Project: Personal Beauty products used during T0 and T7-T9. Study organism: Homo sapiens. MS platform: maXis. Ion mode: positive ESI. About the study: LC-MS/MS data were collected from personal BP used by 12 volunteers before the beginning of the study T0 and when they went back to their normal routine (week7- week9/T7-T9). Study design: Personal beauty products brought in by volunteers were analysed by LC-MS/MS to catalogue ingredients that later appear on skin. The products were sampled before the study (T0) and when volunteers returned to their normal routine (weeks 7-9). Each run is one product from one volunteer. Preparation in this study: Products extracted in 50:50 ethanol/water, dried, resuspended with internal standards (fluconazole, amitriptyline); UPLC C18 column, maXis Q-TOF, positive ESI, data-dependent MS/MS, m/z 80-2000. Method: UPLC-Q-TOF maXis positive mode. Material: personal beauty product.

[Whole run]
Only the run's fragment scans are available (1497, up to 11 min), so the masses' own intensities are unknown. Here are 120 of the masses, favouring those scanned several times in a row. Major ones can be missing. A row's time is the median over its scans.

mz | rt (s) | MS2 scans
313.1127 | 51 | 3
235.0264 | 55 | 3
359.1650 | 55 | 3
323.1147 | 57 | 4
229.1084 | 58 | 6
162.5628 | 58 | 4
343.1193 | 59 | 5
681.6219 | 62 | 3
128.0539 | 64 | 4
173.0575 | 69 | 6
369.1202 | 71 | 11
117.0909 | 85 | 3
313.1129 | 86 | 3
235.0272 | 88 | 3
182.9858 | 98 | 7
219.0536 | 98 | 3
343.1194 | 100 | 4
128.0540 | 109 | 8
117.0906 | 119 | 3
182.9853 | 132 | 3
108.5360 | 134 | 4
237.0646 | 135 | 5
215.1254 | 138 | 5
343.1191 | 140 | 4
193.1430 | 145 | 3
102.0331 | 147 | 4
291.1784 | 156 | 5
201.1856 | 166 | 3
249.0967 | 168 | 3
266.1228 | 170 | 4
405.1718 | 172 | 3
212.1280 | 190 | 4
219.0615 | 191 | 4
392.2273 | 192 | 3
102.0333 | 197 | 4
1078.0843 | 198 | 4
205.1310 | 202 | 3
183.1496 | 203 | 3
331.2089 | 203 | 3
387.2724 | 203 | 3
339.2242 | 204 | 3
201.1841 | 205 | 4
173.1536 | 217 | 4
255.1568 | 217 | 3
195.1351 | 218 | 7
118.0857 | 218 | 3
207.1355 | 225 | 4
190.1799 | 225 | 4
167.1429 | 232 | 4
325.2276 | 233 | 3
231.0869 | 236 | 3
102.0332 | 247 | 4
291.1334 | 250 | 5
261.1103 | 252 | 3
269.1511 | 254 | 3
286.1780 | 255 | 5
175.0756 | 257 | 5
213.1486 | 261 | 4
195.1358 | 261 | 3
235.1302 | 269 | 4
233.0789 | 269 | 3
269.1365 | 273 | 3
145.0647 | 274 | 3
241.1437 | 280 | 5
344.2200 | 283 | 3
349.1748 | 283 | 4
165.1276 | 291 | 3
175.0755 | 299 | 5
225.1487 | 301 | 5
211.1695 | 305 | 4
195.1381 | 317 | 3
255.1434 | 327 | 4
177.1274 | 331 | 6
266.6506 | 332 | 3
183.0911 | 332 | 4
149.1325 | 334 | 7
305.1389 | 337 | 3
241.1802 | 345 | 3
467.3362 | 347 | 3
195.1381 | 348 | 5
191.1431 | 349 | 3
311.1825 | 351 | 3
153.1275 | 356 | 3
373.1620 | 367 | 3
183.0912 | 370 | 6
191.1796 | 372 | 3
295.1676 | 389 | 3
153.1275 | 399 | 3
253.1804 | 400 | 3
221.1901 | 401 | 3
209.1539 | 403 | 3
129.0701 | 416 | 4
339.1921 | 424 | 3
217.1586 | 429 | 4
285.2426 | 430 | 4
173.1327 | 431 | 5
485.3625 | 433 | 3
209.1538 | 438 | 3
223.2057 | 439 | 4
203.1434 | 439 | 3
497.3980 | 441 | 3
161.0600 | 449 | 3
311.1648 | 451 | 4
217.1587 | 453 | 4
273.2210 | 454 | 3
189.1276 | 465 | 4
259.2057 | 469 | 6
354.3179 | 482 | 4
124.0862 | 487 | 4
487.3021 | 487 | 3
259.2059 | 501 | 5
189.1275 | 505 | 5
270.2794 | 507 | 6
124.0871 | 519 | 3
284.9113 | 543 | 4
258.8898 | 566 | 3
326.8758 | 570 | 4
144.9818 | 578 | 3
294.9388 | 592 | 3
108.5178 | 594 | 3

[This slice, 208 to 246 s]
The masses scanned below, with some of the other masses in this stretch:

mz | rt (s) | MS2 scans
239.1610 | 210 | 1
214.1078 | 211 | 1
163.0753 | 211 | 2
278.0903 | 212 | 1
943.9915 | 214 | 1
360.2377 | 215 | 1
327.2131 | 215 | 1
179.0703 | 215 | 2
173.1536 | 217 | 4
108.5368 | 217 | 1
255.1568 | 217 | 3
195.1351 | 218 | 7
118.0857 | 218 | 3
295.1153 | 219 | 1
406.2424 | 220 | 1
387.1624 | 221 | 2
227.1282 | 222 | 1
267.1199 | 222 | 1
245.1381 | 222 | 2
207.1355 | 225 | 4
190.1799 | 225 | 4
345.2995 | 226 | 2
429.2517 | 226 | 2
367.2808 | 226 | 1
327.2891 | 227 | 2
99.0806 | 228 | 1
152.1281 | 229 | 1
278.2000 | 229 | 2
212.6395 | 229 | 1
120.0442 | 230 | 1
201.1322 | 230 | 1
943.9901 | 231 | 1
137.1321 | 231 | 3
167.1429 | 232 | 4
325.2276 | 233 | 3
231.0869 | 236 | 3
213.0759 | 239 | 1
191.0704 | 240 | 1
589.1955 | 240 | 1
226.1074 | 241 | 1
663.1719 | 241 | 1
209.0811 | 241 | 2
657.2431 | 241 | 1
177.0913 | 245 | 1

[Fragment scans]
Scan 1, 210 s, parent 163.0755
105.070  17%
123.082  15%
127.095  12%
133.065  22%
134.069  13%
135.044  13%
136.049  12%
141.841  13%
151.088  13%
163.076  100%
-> Likely formula C10H10O2 ([M+H]+, ion C10H11O2+).

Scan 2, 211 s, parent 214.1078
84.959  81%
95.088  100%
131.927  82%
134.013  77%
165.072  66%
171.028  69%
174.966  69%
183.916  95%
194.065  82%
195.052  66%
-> Best ion formula, uncertain: C10H16NO4+. This spectrum alone may not be enough to confirm it. Much of the strong signal is not assigned to this ion.

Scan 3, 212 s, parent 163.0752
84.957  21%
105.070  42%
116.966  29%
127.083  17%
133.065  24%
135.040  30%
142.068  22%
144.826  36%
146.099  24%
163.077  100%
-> Likely formula C10H10O2 ([M+H]+, ion C10H11O2+).

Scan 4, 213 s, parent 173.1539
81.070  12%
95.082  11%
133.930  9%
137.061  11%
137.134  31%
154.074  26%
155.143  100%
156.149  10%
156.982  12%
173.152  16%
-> Likely formula C10H20O2 ([M+H]+, ion C10H21O2+). Estimated probability 0.93.
Fragment ions:
  173.152: C10H21O2+ precursor
  155.143: C10H19O+ (loss of H2O)
  81.070: C6H9+
Possible structures for C10H20O2 [M+H]+ (probability):
  Terpin, CC1(O)CCC(C(C)(C)O)CC1 (0.30)
  5-hydroxy-3,7-dimethyloctanal, CC(C)CC(O)CC(C)CC=O (0.19)
  5-hexyloxolan-2-ol, CCCCCCC1CCC(O)O1 (0.05)
  not listed (0.46)

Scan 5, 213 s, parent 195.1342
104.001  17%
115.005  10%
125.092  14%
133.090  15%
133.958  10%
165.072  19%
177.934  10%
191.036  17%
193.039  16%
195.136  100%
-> Comes out with scan 4, and the two masses fit one molecule, C10H20O2, as [M+H]+ there and [M+Na]+ here. So this ion is probably C10H20NaO2+.

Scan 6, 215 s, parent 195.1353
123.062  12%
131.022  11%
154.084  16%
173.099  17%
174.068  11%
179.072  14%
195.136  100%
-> Comes out with scan 4, and the two masses fit one molecule, C10H20O2, as [M+H]+ there and [M+Na]+ here. That would make the ion C10H20NaO2+.

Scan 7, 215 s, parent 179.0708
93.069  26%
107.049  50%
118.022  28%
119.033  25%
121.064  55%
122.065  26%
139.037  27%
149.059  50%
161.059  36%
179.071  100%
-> The ion is C10H11O3+. Estimated probability 0.98.
Fragment ions:
  179.071: C10H11O3+ precursor
  161.059: C10H9O2+ (loss of H2O)
  149.059: C9H9O2+ (loss of CH2O)
  139.037: C7H7O3+ (loss of C3H4)
  121.064: C8H9O+ (loss of C2H2O2)
  107.049: C7H7O+ (loss of C3H4O2)
  93.069: C7H9+ (loss of C3H2O3)

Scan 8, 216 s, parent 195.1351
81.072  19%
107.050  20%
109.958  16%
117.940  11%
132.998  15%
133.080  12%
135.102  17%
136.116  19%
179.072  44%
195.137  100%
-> Elutes with scan 4, and together they fit one molecule, C10H20O2, as [M+H]+ there and [M+Na]+ here. The ion is then C10H20NaO2+.

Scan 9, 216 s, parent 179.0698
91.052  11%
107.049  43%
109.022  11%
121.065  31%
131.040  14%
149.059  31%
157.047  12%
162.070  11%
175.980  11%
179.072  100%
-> Best ion formula, uncertain: C10H11O3+.

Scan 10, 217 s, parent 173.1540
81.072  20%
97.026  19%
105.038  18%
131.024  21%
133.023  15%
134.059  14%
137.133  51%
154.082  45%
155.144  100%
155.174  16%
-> Likely formula C10H20O2 ([M+H]+, ion C10H21O2+). Much of the strong signal is not assigned to this ion.

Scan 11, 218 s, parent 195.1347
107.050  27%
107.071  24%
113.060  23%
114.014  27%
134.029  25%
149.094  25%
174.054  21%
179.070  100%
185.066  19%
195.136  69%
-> Comes out with scan 4, and the two masses fit one molecule, C10H20O2, as [M+H]+ there and [M+Na]+ here. The ion is then C10H20NaO2+.

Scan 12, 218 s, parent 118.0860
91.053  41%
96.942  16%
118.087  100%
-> Best ion formula, uncertain: C5H12NO2+. This scan alone may not settle the call.

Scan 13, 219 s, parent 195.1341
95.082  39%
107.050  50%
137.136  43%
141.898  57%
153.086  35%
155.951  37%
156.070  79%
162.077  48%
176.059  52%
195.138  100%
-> Elutes with scan 4, and together they fit one molecule, C10H20O2, as [M+H]+ there and [M+Na]+ here. Going by this scan only: Precursor loses C3H6 to 153.086.

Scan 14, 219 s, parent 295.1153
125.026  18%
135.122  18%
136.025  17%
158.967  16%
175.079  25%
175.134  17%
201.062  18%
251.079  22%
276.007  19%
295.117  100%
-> Best ion formula, uncertain: C13H20NaO6+. This ion alone may not settle the call. Much of the strong signal is not assigned to this ion.

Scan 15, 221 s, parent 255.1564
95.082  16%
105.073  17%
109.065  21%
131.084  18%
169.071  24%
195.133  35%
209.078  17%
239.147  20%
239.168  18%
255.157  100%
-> Best ion formula, uncertain: C12H24NaO4+. This ion alone may not settle the call.

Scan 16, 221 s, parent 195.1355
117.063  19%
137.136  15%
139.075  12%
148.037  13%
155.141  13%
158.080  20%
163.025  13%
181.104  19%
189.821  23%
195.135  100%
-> Appears at about the same time as scan 4, and the two masses fit one molecule, C10H20O2, as [M+H]+ there and [M+Na]+ here. That would make the ion C10H20NaO2+.

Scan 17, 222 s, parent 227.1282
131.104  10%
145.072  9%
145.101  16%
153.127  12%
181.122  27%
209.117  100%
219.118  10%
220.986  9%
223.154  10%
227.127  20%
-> Likely formula C12H18O4 ([M+H]+, ion C12H19O4+). Estimated probability 0.77.
Fragment ions:
  227.127: C12H19O4+ precursor
  209.117: C12H17O3+ (loss of H2O)
  181.122: C11H17O2+ (loss of CH2O2)
  153.127: C10H17O+ (loss of C2H2O3)
  145.101: C11H13+

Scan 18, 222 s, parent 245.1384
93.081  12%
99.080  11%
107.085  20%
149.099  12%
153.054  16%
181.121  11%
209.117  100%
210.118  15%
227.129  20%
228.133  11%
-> The ion is C12H21O5+. Estimated probability 0.90.
Fragment ions:
  227.129: C12H19O4+ (loss of H2O)
  209.117: C12H17O3+ (loss of 2 H2O)
  181.121: C11H17O2+ (loss of CH2O2 + H2O)
  107.085: C8H11+ (loss of C4H10O5)
  99.080: C6H11O+ (loss of C6H10O4)

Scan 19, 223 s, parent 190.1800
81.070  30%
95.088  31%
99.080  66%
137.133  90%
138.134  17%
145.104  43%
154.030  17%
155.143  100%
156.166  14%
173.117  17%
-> The ion is C10H24NO2+. Estimated probability 0.96.
Fragment ions:
  155.143: C10H19O+ (loss of H2O + NH3)
  137.133: C10H17+ (loss of 2 H2O + NH3)
  99.080: C6H11O+
  81.070: C6H9+

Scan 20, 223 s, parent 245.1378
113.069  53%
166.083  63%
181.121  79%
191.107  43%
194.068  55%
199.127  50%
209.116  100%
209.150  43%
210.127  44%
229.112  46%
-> The ion is C12H21O5+. This scan alone may not settle the call. Much of the strong signal is not assigned to this ion.

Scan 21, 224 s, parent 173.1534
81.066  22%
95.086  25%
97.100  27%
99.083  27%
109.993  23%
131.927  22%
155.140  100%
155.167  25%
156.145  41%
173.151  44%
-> Likely formula C10H20O2 ([M+H]+, ion C10H21O2+).

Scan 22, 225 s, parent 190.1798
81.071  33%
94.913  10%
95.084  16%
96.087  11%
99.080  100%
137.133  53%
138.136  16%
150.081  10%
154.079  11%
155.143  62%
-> The ion is C10H24NO2+. Estimated probability 0.96.
Fragment ions:
  155.143: C10H19O+ (loss of H2O + NH3)
  137.133: C10H17+ (loss of 2 H2O + NH3)
  99.080: C6H11O+
  81.071: C6H9+

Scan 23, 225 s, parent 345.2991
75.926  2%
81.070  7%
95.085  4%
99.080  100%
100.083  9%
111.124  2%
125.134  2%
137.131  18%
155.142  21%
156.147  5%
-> The ion is C20H41O4+. This scan alone may not settle the call. Estimated probability 0.95.
Fragment ions:
  155.142: C10H19O+ (loss of C10H22O3)
  99.080: C6H11O+
  81.070: C6H9+

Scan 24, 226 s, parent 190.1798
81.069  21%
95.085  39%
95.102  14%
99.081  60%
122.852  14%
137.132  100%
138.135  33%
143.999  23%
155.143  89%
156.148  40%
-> The ion is C10H24NO2+. Estimated probability 0.94.
Fragment ions:
  155.143: C10H19O+ (loss of H2O + NH3)
  137.132: C10H17+ (loss of 2 H2O + NH3)
  99.081: C6H11O+
  95.085: C7H11+
  81.069: C6H9+

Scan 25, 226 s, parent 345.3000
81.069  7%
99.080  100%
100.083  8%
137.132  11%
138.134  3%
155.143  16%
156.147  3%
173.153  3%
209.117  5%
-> The ion is C20H41O4+. Estimated probability 1.00.
Fragment ions:
  155.143: C10H19O+ (loss of C10H22O3)
  137.132: C10H17+
  99.080: C6H11O+
  81.069: C6H9+

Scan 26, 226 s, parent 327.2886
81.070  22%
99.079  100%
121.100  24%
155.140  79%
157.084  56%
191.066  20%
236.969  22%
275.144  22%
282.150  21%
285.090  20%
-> Best ion formula, uncertain: C20H39O3+. Much of the strong signal is not assigned to this ion.

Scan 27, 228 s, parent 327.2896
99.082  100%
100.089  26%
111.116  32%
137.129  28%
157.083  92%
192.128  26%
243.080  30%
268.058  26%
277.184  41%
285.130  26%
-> Best ion formula, uncertain: C20H39O3+. Much of the strong signal is not assigned to this ion.

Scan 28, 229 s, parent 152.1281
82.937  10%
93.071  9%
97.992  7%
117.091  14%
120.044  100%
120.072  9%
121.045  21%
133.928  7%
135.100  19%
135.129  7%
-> Best ion formula, uncertain: C6H18NO3+. This scan alone may not settle the call. Much of the strong signal is not assigned to this ion.

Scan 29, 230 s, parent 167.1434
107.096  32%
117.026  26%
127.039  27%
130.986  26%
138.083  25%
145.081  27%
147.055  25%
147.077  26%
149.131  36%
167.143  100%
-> The ion is C11H19O+. Much of the strong signal is not assigned to this ion.

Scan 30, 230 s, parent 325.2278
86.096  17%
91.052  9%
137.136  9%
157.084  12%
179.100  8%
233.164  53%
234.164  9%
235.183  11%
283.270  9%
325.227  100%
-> The ion is C21H29N2O+.

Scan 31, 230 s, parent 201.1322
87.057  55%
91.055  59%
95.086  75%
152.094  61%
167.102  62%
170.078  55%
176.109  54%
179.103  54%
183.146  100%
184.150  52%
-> Fragments with one fitting formula: 95.086 C7H11+.

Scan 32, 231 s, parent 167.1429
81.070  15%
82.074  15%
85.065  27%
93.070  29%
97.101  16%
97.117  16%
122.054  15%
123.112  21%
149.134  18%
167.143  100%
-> The ion is C11H19O+.

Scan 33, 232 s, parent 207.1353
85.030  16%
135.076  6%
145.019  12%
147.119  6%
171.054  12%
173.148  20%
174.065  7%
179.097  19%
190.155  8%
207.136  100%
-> Best ion formula, uncertain: C11H20NaO2+. This ion alone may not settle the call.

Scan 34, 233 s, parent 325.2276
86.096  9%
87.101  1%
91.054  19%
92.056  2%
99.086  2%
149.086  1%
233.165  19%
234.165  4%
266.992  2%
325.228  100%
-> The ion is C21H29N2O+. This scan alone may not settle the call. Estimated probability 0.93.
Fragment ions:
  325.228: C21H29N2O+ precursor
  233.165: C14H21N2O+ (loss of C7H8)
  91.054: C7H7+
  86.096: C5H12N+

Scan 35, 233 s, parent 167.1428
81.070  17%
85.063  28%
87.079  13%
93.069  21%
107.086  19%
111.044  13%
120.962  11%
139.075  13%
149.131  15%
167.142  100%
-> Likely formula C11H18O ([M+H]+, ion C11H19O+).

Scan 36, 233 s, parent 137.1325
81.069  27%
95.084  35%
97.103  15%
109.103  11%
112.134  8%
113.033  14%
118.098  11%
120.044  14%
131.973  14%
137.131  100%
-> Precursor loses C3H6 to 95.084, C4H8 to 81.069.

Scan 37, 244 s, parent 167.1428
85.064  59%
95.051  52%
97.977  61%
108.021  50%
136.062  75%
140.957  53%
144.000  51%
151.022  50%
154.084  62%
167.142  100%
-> The ion is C11H19O+. This scan alone may not settle the call. Much of the strong signal is not assigned to this ion.

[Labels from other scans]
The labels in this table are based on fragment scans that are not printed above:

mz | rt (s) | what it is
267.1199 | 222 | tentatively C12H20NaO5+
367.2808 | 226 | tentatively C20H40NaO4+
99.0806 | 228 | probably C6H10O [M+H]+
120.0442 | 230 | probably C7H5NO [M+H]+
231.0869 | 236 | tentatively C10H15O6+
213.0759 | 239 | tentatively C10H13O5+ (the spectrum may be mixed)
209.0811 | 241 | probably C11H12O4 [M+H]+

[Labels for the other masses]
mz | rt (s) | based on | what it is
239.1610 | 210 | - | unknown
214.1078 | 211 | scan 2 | tentatively C10H16NO4+ (the spectrum may be mixed)
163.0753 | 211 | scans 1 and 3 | probably C10H10O2 [M+H]+
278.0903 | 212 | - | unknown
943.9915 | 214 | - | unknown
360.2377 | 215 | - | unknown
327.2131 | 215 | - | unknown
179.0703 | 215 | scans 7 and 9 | C10H11O3+
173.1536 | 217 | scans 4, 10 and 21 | probably C10H20O2 [M+H]+
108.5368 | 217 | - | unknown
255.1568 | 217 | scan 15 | tentatively C12H24NaO4+
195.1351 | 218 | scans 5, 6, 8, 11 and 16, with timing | probably [M+Na]+ of the molecule that gives 173.1536 (C10H20O2)
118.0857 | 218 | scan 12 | tentatively C5H12NO2+
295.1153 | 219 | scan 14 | tentatively C13H20NaO6+ (the spectrum may be mixed)
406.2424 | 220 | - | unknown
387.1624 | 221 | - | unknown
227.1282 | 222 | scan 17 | probably C12H18O4 [M+H]+
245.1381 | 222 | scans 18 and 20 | C12H21O5+
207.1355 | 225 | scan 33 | tentatively C11H20NaO2+
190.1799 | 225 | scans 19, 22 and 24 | C10H24NO2+
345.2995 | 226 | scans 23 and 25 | probably C20H41O4+
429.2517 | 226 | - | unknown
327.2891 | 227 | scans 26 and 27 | tentatively C20H39O3+ (the spectrum may be mixed)
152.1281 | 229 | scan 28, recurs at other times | tentatively C6H18NO3+ (the spectrum may be mixed) (perhaps background, or a peak's tail)
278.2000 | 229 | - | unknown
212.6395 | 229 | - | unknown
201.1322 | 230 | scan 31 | unknown
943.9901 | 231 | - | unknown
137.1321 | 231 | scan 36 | unknown
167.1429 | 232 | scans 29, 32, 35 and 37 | probably C11H18O [M+H]+
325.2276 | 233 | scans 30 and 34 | probably C21H29N2O+
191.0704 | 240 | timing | probably [M+H-H2O]+ of the molecule that gives 209.0811 (C11H12O4)
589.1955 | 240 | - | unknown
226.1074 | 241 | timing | probably [M+NH4]+ of the molecule that gives 209.0811 (C11H12O4)
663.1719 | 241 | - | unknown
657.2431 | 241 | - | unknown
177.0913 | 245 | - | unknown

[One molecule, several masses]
- At 217 s, 2 masses probably come from one molecule, C10H20O2: 173.1536 [M+H]+ and 195.1351 [M+Na]+.
- At 241 s, 3 masses probably come from one molecule, C11H12O4: 209.0811 [M+H]+, 226.1074 [M+NH4]+ and 191.0704 [M+H-H2O]+.